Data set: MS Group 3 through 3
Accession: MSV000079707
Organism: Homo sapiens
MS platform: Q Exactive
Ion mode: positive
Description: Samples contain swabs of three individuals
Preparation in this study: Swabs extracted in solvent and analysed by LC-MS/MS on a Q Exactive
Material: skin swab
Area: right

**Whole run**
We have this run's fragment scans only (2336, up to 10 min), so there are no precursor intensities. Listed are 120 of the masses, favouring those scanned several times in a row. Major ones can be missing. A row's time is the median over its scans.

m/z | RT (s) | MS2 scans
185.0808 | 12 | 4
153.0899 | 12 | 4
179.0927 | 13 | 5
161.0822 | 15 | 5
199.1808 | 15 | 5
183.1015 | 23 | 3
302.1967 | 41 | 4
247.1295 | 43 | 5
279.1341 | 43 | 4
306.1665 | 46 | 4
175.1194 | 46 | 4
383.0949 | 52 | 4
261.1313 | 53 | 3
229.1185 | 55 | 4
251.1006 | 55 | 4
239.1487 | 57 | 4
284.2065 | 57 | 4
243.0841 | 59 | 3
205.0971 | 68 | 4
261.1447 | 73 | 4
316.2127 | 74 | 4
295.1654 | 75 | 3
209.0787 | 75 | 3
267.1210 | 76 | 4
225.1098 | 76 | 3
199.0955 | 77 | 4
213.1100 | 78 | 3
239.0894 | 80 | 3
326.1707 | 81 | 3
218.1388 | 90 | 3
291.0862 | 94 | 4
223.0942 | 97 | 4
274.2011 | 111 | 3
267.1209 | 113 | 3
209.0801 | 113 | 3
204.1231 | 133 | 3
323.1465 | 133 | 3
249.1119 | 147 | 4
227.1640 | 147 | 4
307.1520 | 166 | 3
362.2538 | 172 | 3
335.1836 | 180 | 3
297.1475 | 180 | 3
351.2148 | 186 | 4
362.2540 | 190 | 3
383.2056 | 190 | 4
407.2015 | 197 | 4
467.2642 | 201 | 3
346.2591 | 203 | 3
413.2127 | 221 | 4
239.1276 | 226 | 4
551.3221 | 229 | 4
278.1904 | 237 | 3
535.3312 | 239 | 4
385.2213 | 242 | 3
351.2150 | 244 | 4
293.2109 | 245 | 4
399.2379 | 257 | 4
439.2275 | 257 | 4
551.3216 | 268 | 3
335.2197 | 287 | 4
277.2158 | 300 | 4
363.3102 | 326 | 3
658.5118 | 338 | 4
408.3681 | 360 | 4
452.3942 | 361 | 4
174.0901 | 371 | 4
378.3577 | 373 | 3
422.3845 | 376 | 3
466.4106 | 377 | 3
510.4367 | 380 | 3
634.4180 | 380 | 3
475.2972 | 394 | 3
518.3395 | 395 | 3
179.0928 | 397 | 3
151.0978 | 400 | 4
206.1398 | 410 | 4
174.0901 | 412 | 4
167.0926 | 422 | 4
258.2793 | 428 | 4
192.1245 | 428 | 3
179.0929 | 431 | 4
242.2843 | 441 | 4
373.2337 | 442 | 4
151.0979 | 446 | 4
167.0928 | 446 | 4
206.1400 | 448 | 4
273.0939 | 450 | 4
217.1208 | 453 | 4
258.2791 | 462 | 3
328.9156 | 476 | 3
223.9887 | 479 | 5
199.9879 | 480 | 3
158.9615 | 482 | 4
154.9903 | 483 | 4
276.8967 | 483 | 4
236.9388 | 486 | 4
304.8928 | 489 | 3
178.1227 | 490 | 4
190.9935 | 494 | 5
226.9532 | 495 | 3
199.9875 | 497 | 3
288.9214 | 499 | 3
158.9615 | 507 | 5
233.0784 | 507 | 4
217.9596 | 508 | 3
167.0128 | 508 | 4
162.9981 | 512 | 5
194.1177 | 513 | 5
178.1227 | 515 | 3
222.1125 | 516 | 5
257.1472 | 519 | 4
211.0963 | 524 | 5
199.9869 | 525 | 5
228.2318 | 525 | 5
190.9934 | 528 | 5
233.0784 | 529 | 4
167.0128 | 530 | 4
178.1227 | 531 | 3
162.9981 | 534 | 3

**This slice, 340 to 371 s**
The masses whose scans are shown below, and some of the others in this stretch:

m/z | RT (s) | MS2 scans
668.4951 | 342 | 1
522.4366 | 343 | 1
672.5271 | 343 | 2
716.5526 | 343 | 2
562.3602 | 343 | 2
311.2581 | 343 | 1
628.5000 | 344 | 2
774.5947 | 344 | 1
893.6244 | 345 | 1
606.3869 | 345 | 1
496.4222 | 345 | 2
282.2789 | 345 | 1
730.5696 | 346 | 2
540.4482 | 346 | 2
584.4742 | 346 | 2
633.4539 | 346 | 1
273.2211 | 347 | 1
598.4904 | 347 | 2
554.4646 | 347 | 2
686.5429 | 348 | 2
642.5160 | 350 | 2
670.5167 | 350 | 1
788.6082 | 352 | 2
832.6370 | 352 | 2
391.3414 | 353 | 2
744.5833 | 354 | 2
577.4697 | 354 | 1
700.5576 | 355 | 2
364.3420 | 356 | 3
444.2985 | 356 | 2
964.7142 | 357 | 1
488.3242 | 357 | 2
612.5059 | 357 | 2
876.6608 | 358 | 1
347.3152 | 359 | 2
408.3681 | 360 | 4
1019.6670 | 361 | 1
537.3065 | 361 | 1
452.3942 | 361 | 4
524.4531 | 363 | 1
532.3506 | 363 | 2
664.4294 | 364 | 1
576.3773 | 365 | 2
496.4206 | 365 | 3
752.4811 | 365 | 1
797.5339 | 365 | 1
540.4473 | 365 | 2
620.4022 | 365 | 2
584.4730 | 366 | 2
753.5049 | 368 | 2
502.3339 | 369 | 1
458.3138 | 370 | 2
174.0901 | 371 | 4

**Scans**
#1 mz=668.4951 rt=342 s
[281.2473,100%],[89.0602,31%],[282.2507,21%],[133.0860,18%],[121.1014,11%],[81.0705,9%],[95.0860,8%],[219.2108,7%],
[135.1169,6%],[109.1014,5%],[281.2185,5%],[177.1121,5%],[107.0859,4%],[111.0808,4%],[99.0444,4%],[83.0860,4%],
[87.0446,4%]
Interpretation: Likely formula C34H66O11 ([M+NH4]+, ion C34H70NO11+).
Candidates for C34H66O11 [M+NH4]+, with the chance of each: CCCCCCC=CCCCCCCCC(=O)OCCOCCOCCOCCOCCOCCOCCOCCOCCO (in silico), p=20% | other, p=80%
Assigned peaks: m/z 281.2473 C18H33O2+ | m/z 219.2108 C16H27+ | m/z 177.1121 C8H17O4+ | m/z 135.1169 C10H15+ | m/z 133.0860 C6H13O3+ | m/z 121.1014 C9H13+ | m/z 111.0808 C7H11O+ | m/z 109.1014 C8H13+ | m/z 107.0859 C8H11+ | m/z 99.0444 C5H7O2+ | m/z 95.0860 C7H11+ | m/z 89.0602 C4H9O2+ | m/z 87.0446 C4H7O2+ | m/z 83.0860 C6H11+ | m/z 81.0705 C6H9+

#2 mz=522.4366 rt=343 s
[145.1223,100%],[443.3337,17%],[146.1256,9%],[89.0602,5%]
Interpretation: The ion is C28H60NO7+. Another ion of the same compound would help confirm this.
Assigned peaks: m/z 145.1223 C8H17O2+

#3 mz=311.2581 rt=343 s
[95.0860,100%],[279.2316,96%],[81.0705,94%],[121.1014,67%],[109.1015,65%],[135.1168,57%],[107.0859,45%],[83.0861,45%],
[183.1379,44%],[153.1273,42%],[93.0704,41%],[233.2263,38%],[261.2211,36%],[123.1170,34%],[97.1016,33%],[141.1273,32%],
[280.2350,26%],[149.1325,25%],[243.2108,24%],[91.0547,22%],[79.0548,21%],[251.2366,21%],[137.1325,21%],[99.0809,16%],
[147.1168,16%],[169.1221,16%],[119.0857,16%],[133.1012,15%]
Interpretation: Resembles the [M+H-H2O]+ spectrum of 8-hydroxy-8-(3-octyloxiran-2-yl)octanoic acid (CCCCCCCCC1OC1C(O)CCCCCCC(=O)O, m/z 297.2424); the precursor differs by +CH2. That gives C19H35O3+. Treat the relationship as a lead only.
Assigned peaks: m/z 279.2316 C18H31O2+ (CH4O lost) | m/z 261.2211 C18H29O+ | m/z 251.2366 C17H31O+ (C2H4O2 lost) | m/z 243.2108 C18H27+ | m/z 233.2263 C17H29+ (C2H6O3 lost) | m/z 183.1379 C11H19O2+ (C8H16O lost) | m/z 149.1325 C11H17+ (C8H18O3 lost) | m/z 147.1168 C11H15+ | m/z 141.1273 C9H17O+ (C10H18O2 lost) | m/z 137.1325 C10H17+ (C9H18O3 lost) | m/z 135.1168 C10H15+ (C9H20O3 lost) | m/z 133.1012 C10H13+ | m/z 123.1170 C9H15+ (C10H20O3 lost) | m/z 121.1014 C9H13+ (C10H22O3 lost) | m/z 119.0857 C9H11+ | m/z 109.1015 C8H13+ | m/z 107.0859 C8H11+ | m/z 99.0809 C6H11O+ | m/z 97.1016 C7H13+ | m/z 95.0860 C7H11+ | m/z 93.0704 C7H9+ | m/z 83.0861 C6H11+ | m/z 81.0705 C6H9+ | m/z 79.0548 C6H7+

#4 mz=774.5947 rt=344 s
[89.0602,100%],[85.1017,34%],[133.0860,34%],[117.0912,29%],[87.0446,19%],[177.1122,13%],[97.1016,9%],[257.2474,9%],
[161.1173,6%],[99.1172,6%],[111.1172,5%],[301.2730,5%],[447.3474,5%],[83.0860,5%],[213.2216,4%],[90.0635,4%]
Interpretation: Likely formula C39H80O13 ([M+NH4]+, ion C39H84NO13+). Class: Organooxygen compounds.
Candidates for C39H80O13 [M+NH4]+, with the chance of each: CCCCCCCCCCCCCCCOCCOCCOCCOCCOCCOCCOCCOCCOCCOCCOCCOCCO, p=49% | other, p=51%
Assigned peaks: m/z 301.2730 C18H37O3+ | m/z 257.2474 C16H33O2+ | m/z 213.2216 C14H29O+ | m/z 177.1122 C8H17O4+ | m/z 161.1173 C8H17O3+ | m/z 133.0860 C6H13O3+ | m/z 117.0912 C6H13O2+ | m/z 111.1172 C8H15+ | m/z 99.1172 C7H15+ | m/z 97.1016 C7H13+ | m/z 89.0602 C4H9O2+ | m/z 87.0446 C4H7O2+ | m/z 85.1017 C6H13+ | m/z 83.0860 C6H11+

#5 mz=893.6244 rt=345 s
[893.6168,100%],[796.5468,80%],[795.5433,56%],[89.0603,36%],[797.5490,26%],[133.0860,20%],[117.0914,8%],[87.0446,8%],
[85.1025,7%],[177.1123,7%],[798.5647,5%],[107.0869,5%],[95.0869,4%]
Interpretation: Small ions: 133.0860 C6H13O3+, 117.0914 C6H13O2+, 89.0603 C4H9O2+, 87.0446 C4H7O2+.

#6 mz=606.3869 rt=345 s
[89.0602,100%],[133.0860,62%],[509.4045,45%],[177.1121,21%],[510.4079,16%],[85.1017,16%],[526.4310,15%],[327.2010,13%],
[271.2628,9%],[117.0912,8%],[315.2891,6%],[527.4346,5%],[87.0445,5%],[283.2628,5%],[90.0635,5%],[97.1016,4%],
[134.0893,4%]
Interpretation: Likely formula C27H56O11S ([M+NH4]+, ion C27H60NO11S+). Class: Organic sulfuric acids and derivatives.
Candidates for C27H56O11S [M+NH4]+, with the chance of each: CCCCCCCCCCCCCOCCOCCOCCOCCOCCOCCOCCOS(=O)(=O)O, p=47% | other, p=53%
Assigned peaks: m/z 509.4045 C27H57O8+ (H3NO3S lost) | m/z 327.2010 C14H31O8+ | m/z 315.2891 C19H39O3+ | m/z 283.2628 C18H35O2+ | m/z 271.2628 C17H35O2+ | m/z 177.1121 C8H17O4+ | m/z 133.0860 C6H13O3+ | m/z 117.0912 C6H13O2+ | m/z 97.1016 C7H13+ | m/z 89.0602 C4H9O2+ | m/z 87.0445 C4H7O2+ | m/z 85.1017 C6H13+

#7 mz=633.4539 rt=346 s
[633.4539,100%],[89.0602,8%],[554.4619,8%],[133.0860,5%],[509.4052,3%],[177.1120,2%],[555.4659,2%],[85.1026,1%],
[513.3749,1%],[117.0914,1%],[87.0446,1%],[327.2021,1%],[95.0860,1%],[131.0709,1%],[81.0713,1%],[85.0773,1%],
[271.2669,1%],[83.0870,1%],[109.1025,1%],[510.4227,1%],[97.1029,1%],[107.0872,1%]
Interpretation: Likely formula C32H66O10 ([M+Na]+, ion C32H66NaO10+). Class: Organooxygen compounds. Another ion of the same compound would help confirm this.
Assigned peaks: m/z 633.4539 precursor | m/z 513.3749 C27H54NaO7+ (C5H12O3 lost) | m/z 509.4052 C27H57O8+ (C5H9NaO2 lost) | m/z 327.2021 C14H31O8+ | m/z 177.1120 C8H17O4+ | m/z 133.0860 C6H13O3+ | m/z 131.0709 C6H11O3+ | m/z 117.0914 C6H13O2+ | m/z 95.0860 C7H11+ | m/z 89.0602 C4H9O2+ | m/z 87.0446 C4H7O2+

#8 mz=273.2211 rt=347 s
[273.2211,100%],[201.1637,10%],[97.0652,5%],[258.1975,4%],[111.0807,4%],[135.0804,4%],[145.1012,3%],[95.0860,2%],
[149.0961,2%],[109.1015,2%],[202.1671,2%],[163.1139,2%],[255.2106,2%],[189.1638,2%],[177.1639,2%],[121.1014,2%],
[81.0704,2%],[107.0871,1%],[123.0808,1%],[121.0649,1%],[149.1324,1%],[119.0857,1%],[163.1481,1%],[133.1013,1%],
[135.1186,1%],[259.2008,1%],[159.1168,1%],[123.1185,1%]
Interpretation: Likely formula C19H28O ([M+H]+, ion C19H29O+).
Assigned peaks: m/z 273.2211 precursor | m/z 258.1975 C18H26O+• | m/z 255.2106 C19H27+ (H2O lost) | m/z 201.1637 C15H21+ (C4H8O lost) | m/z 189.1638 C14H21+ (C5H8O lost) | m/z 177.1639 C13H21+ (C6H8O lost) | m/z 163.1481 C12H19+ (C7H10O lost) | m/z 159.1168 C12H15+ (C7H14O lost) | m/z 149.1324 C11H17+ (C8H12O lost) | m/z 149.0961 C10H13O+ (C9H16 lost) | m/z 145.1012 C11H13+ (C8H16O lost) | m/z 135.0804 C9H11O+ (C10H18 lost) | m/z 133.1013 C10H13+ (C9H16O lost) | m/z 121.1014 C9H13+ (C10H16O lost) | m/z 121.0649 C8H9O+ (C11H20 lost) | m/z 119.0857 C9H11+ (C10H18O lost) | m/z 111.0807 C7H11O+ (C12H18 lost) | m/z 109.1015 C8H13+ (C11H16O lost) | m/z 97.0652 C6H9O+ (C13H20 lost) | m/z 95.0860 C7H11+ (C12H18O lost) | m/z 81.0704 C6H9+ (C13H20O lost)

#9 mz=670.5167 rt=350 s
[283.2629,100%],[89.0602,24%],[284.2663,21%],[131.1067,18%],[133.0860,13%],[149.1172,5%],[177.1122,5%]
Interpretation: Small ions: 149.1172 C7H17O3+, 133.0860 C6H13O3+, 131.1067 C7H15O2+, 89.0602 C4H9O2+.

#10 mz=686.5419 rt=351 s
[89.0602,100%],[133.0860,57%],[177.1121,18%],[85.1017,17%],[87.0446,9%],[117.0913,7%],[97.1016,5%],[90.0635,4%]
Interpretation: Likely formula C35H72O11 ([M+NH4]+, ion C35H76NO11+). Class: Organooxygen compounds.
Candidates for C35H72O11 [M+NH4]+, with the chance of each: CCCCCCCCCCCCCCCOCCOCCOCCOCCOCCOCCOCCOCCOCCOCCO, p=61% | other, p=39%
Assigned peaks: m/z 177.1121 C8H17O4+ | m/z 133.0860 C6H13O3+ | m/z 117.0913 C6H13O2+ | m/z 97.1016 C7H13+ | m/z 89.0602 C4H9O2+ | m/z 87.0446 C4H7O2+ | m/z 85.1017 C6H13+

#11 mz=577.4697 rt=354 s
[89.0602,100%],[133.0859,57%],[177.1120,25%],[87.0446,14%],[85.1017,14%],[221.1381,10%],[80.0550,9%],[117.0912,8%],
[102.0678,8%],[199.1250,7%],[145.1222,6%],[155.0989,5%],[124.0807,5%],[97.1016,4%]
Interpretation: Ranked ion formulas (unconfirmed): C32H65O8+ 0.16. Small ions: 117.0912 C6H13O2+, 89.0602 C4H9O2+, 87.0446 C4H7O2+, 85.1017 C6H13+.

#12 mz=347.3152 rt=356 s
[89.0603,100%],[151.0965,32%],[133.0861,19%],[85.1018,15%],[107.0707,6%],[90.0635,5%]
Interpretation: The ion is C20H43O4+. Class: Organooxygen compounds.
Assigned peaks: m/z 151.0965 C6H15O4+ (C14H28 lost) | m/z 107.0707 C4H11O3+ | m/z 85.1018 C6H13+

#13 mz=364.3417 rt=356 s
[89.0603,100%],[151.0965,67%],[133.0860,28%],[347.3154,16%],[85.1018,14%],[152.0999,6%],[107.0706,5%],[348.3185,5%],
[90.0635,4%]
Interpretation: Tentatively 2-[2-(2-tetradecoxyethoxy)ethoxy]ethanol, CCCCCCCCCCCCCCOCCOCCOCCO or a related isomer (C20H42O4, [M+NH4]+). Class: Organooxygen compounds.
Assigned peaks: m/z 347.3154 C20H43O4+ (NH3 lost) | m/z 151.0965 C6H15O4+ | m/z 107.0706 C4H11O3+ | m/z 85.1018 C6H13+

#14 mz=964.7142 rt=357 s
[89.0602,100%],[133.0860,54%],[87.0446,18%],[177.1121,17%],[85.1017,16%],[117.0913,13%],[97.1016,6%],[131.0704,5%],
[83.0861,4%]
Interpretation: Likely formula C48H98O17 ([M+NH4]+, ion C48H102NO17+).
Assigned peaks: m/z 177.1121 C8H17O4+ | m/z 133.0860 C6H13O3+ | m/z 131.0704 C6H11O3+ | m/z 117.0913 C6H13O2+ | m/z 97.1016 C7H13+ | m/z 89.0602 C4H9O2+ | m/z 87.0446 C4H7O2+ | m/z 85.1017 C6H13+ | m/z 83.0861 C6H11+

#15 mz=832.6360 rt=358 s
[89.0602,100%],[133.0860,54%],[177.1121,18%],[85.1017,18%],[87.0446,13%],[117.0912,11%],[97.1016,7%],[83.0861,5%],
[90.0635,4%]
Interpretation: Likely formula C42H86O14 ([M+NH4]+, ion C42H90NO14+). Class: Organooxygen compounds.
Assigned peaks: m/z 177.1121 C8H17O4+ | m/z 133.0860 C6H13O3+ | m/z 117.0912 C6H13O2+ | m/z 97.1016 C7H13+ | m/z 89.0602 C4H9O2+ | m/z 87.0446 C4H7O2+ | m/z 85.1017 C6H13+ | m/z 83.0861 C6H11+

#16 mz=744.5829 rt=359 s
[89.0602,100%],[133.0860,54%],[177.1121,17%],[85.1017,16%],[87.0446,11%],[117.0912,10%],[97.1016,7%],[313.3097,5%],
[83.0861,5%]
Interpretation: Likely formula C38H78O12 ([M+NH4]+, ion C38H82NO12+). Class: Organooxygen compounds.
Candidates for C38H78O12 [M+NH4]+, with the chance of each: CCCCCCCCCCCCCCCCOCCOCCOCCOCCOCCOCCOCCOCCOCCOCCOCCO, p=44% | other, p=56%
Assigned peaks: m/z 313.3097 C20H41O2+ | m/z 177.1121 C8H17O4+ | m/z 133.0860 C6H13O3+ | m/z 117.0912 C6H13O2+ | m/z 97.1016 C7H13+ | m/z 89.0602 C4H9O2+ | m/z 87.0446 C4H7O2+ | m/z 85.1017 C6H13+ | m/z 83.0861 C6H11+

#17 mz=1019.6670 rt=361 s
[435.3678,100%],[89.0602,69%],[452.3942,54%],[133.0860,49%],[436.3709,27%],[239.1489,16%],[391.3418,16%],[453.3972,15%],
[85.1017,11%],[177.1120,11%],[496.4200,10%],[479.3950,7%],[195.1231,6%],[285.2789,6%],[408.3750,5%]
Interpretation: Small ions: 133.0860 C6H13O3+, 89.0602 C4H9O2+, 85.1017 C6H13+.

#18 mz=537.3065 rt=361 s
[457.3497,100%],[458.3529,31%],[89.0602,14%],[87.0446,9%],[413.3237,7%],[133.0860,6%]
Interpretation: [M+Na]+ of C24H50O9S; probably CCCCCCCCCCCCCCOCCOCCOCCOCCOCCOS(=O)(=O)O or a near isomer. Class: Organic sulfuric acids and derivatives.
Assigned peaks: m/z 457.3497 C24H50NaO6+ (SO3 lost) | m/z 413.3237 C22H46NaO5+ (C2H4O4S lost) | m/z 133.0860 C6H13O3+ | m/z 89.0602 C4H9O2+ | m/z 87.0446 C4H7O2+

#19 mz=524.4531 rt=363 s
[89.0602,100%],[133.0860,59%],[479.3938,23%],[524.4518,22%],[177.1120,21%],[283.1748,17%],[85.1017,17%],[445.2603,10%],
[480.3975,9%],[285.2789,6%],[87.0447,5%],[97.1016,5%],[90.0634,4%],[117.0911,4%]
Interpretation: Likely formula C28H58O7 ([M+NH4]+, ion C28H62NO7+). Class: Organooxygen compounds.
Candidates for C28H58O7 [M+NH4]+, with the chance of each: CCCCCCCCCCCCCCCCOCCOCCOCCOCCOCCOCCO, p=44% | other, p=56%
Assigned peaks: m/z 524.4518 precursor | m/z 479.3938 C26H55O7+ (C2H7N lost) | m/z 285.2789 C18H37O2+ | m/z 283.1748 C12H27O7+ | m/z 117.0911 C6H13O2+ | m/z 97.1016 C7H13+ | m/z 87.0447 C4H7O2+ | m/z 85.1017 C6H13+

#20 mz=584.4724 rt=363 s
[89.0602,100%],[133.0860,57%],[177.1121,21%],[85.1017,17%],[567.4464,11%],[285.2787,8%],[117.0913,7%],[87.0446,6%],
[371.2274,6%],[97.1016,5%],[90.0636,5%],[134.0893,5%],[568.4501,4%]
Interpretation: The ion is C30H66NO9+. Class: Organooxygen compounds.
Assigned peaks: m/z 567.4464 C30H63O9+ (NH3 lost) | m/z 371.2274 C16H35O9+ | m/z 285.2787 C18H37O2+ | m/z 177.1121 C8H17O4+ | m/z 133.0860 C6H13O3+ | m/z 117.0913 C6H13O2+ | m/z 97.1016 C7H13+ | m/z 89.0602 C4H9O2+ | m/z 87.0446 C4H7O2+ | m/z 85.1017 C6H13+

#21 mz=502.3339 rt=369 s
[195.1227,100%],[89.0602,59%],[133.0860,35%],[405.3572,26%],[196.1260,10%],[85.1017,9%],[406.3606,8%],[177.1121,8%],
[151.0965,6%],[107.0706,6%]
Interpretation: Best ion formula, uncertain: C22H44N7O6+. This spectrum alone may not be enough to confirm it.
Assigned peaks: m/z 195.1227 C8H19O5+ | m/z 151.0965 C6H15O4+ | m/z 107.0706 C4H11O3+ | m/z 85.1017 C6H13+

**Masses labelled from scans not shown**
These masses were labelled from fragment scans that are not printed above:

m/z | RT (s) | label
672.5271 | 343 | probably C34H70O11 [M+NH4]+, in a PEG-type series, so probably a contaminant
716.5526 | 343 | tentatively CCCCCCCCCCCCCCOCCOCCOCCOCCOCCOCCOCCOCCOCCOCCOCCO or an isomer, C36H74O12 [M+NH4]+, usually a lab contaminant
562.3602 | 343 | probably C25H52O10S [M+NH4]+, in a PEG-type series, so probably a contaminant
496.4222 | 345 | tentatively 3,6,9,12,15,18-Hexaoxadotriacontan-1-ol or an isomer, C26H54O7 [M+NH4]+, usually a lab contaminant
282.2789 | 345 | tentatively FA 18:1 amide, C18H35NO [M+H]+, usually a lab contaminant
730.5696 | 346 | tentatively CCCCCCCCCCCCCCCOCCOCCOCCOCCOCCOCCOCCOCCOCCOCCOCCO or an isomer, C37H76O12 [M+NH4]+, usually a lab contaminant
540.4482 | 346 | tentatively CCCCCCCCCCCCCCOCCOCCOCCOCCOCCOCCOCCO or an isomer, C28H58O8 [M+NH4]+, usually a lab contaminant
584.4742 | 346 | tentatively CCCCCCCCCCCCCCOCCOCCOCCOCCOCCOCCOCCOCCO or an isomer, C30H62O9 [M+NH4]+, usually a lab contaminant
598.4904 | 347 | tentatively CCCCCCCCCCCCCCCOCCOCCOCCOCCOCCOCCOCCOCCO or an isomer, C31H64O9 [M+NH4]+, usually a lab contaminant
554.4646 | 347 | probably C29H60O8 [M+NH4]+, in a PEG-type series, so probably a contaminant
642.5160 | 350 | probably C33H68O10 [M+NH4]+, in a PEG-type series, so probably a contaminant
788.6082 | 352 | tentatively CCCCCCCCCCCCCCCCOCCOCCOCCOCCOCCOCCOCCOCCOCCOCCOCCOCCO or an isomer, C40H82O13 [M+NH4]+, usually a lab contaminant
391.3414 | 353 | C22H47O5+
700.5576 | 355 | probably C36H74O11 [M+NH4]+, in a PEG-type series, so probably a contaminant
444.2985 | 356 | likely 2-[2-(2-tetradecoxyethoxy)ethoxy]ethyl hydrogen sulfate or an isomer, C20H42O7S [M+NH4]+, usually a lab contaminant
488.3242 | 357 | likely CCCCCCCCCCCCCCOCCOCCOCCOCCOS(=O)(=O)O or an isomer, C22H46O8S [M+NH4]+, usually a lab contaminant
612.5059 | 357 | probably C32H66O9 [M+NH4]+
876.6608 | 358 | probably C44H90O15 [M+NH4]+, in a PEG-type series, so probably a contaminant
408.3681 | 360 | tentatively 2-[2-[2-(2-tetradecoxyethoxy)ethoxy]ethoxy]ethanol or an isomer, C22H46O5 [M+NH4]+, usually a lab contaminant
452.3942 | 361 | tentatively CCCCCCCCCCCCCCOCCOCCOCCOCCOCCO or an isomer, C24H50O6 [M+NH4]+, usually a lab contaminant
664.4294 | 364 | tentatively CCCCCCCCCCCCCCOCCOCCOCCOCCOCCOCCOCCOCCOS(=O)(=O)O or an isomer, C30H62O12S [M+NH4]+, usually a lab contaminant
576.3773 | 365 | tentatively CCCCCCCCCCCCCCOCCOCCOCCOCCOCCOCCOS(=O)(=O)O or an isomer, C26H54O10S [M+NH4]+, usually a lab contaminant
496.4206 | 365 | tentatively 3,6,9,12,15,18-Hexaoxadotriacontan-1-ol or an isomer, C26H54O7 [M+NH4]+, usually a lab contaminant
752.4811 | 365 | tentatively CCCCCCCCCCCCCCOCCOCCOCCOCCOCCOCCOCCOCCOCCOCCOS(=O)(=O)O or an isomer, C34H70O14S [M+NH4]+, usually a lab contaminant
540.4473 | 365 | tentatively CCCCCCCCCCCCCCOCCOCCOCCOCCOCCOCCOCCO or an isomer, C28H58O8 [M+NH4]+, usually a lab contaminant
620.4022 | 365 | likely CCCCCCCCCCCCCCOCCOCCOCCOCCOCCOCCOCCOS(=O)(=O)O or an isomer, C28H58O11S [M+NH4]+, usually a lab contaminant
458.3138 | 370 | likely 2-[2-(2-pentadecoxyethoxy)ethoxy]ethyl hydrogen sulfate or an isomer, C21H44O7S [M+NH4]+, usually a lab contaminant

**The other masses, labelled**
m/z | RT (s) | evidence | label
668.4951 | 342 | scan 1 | probably C34H66O11 [M+NH4]+
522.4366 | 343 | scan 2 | probably C28H60NO7+
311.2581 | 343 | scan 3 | C19H35O3+
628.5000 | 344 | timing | probably [M+NH4]+ of the molecule that gives 633.4539 (C32H66O10)
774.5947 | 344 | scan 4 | probably C39H80O13 [M+NH4]+, in a PEG-type series, so probably a contaminant
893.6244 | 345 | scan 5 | not assigned
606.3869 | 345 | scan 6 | probably C27H56O11S [M+NH4]+, in a PEG-type series, so probably a contaminant
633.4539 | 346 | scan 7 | probably C32H66O10 [M+Na]+
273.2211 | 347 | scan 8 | probably C19H28O [M+H]+
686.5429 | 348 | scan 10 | probably C35H72O11 [M+NH4]+, in a PEG-type series, so probably a contaminant
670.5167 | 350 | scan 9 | not assigned
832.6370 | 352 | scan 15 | probably C42H86O14 [M+NH4]+, in a PEG-type series, so probably a contaminant
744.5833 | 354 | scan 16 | probably C38H78O12 [M+NH4]+, in a PEG-type series, so probably a contaminant
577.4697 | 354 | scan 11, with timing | probably [M+H-H2O]+ of the molecule that gives 612.5059 (C32H66O9)
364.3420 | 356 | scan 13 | tentatively 2-[2-(2-tetradecoxyethoxy)ethoxy]ethanol or an isomer, C20H42O4 [M+NH4]+, usually a lab contaminant
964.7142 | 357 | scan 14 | probably C48H98O17 [M+NH4]+, in a PEG-type series, so probably a contaminant
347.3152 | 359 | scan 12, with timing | probably [M+H]+ of the molecule that gives 364.3420 (tentatively 2-[2-(2-tetradecoxyethoxy)ethoxy]ethanol or an isomer), usually a lab contaminant
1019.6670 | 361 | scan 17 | not assigned
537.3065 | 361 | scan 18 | likely CCCCCCCCCCCCCCOCCOCCOCCOCCOCCOS(=O)(=O)O or an isomer, C24H50O9S [M+Na]+, usually a lab contaminant
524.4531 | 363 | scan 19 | probably C28H58O7 [M+NH4]+
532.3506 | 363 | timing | probably [M+NH4]+ of the molecule that gives 537.3065 (likely CCCCCCCCCCCCCCOCCOCCOCCOCCOCCOS(=O)(=O)O or an isomer), usually a lab contaminant
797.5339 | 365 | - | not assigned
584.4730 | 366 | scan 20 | C30H66NO9+, in a PEG-type series, so probably a contaminant
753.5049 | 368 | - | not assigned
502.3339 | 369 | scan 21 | tentatively C22H44N7O6+
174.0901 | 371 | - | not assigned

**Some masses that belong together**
- At 346 s, 2 masses probably come from one molecule, C32H66O10: 633.4539 [M+Na]+ and 628.5000 [M+NH4]+.
- At 356 s, 2 masses probably come from one molecule, tentatively 2-[2-(2-tetradecoxyethoxy)ethoxy]ethanol or an isomer (C20H42O4), usually a lab contaminant: 364.3420 [M+NH4]+ and 347.3152 [M+H]+.
- At 357 s, 2 masses probably come from one molecule, C32H66O9: 612.5059 [M+NH4]+ and 577.4697 [M+H-H2O]+.
- At 361 s, 2 masses probably come from one molecule, likely CCCCCCCCCCCCCCOCCOCCOCCOCCOCCOS(=O)(=O)O or an isomer (C24H50O9S), usually a lab contaminant: 537.3065 [M+Na]+ and 532.3506 [M+NH4]+.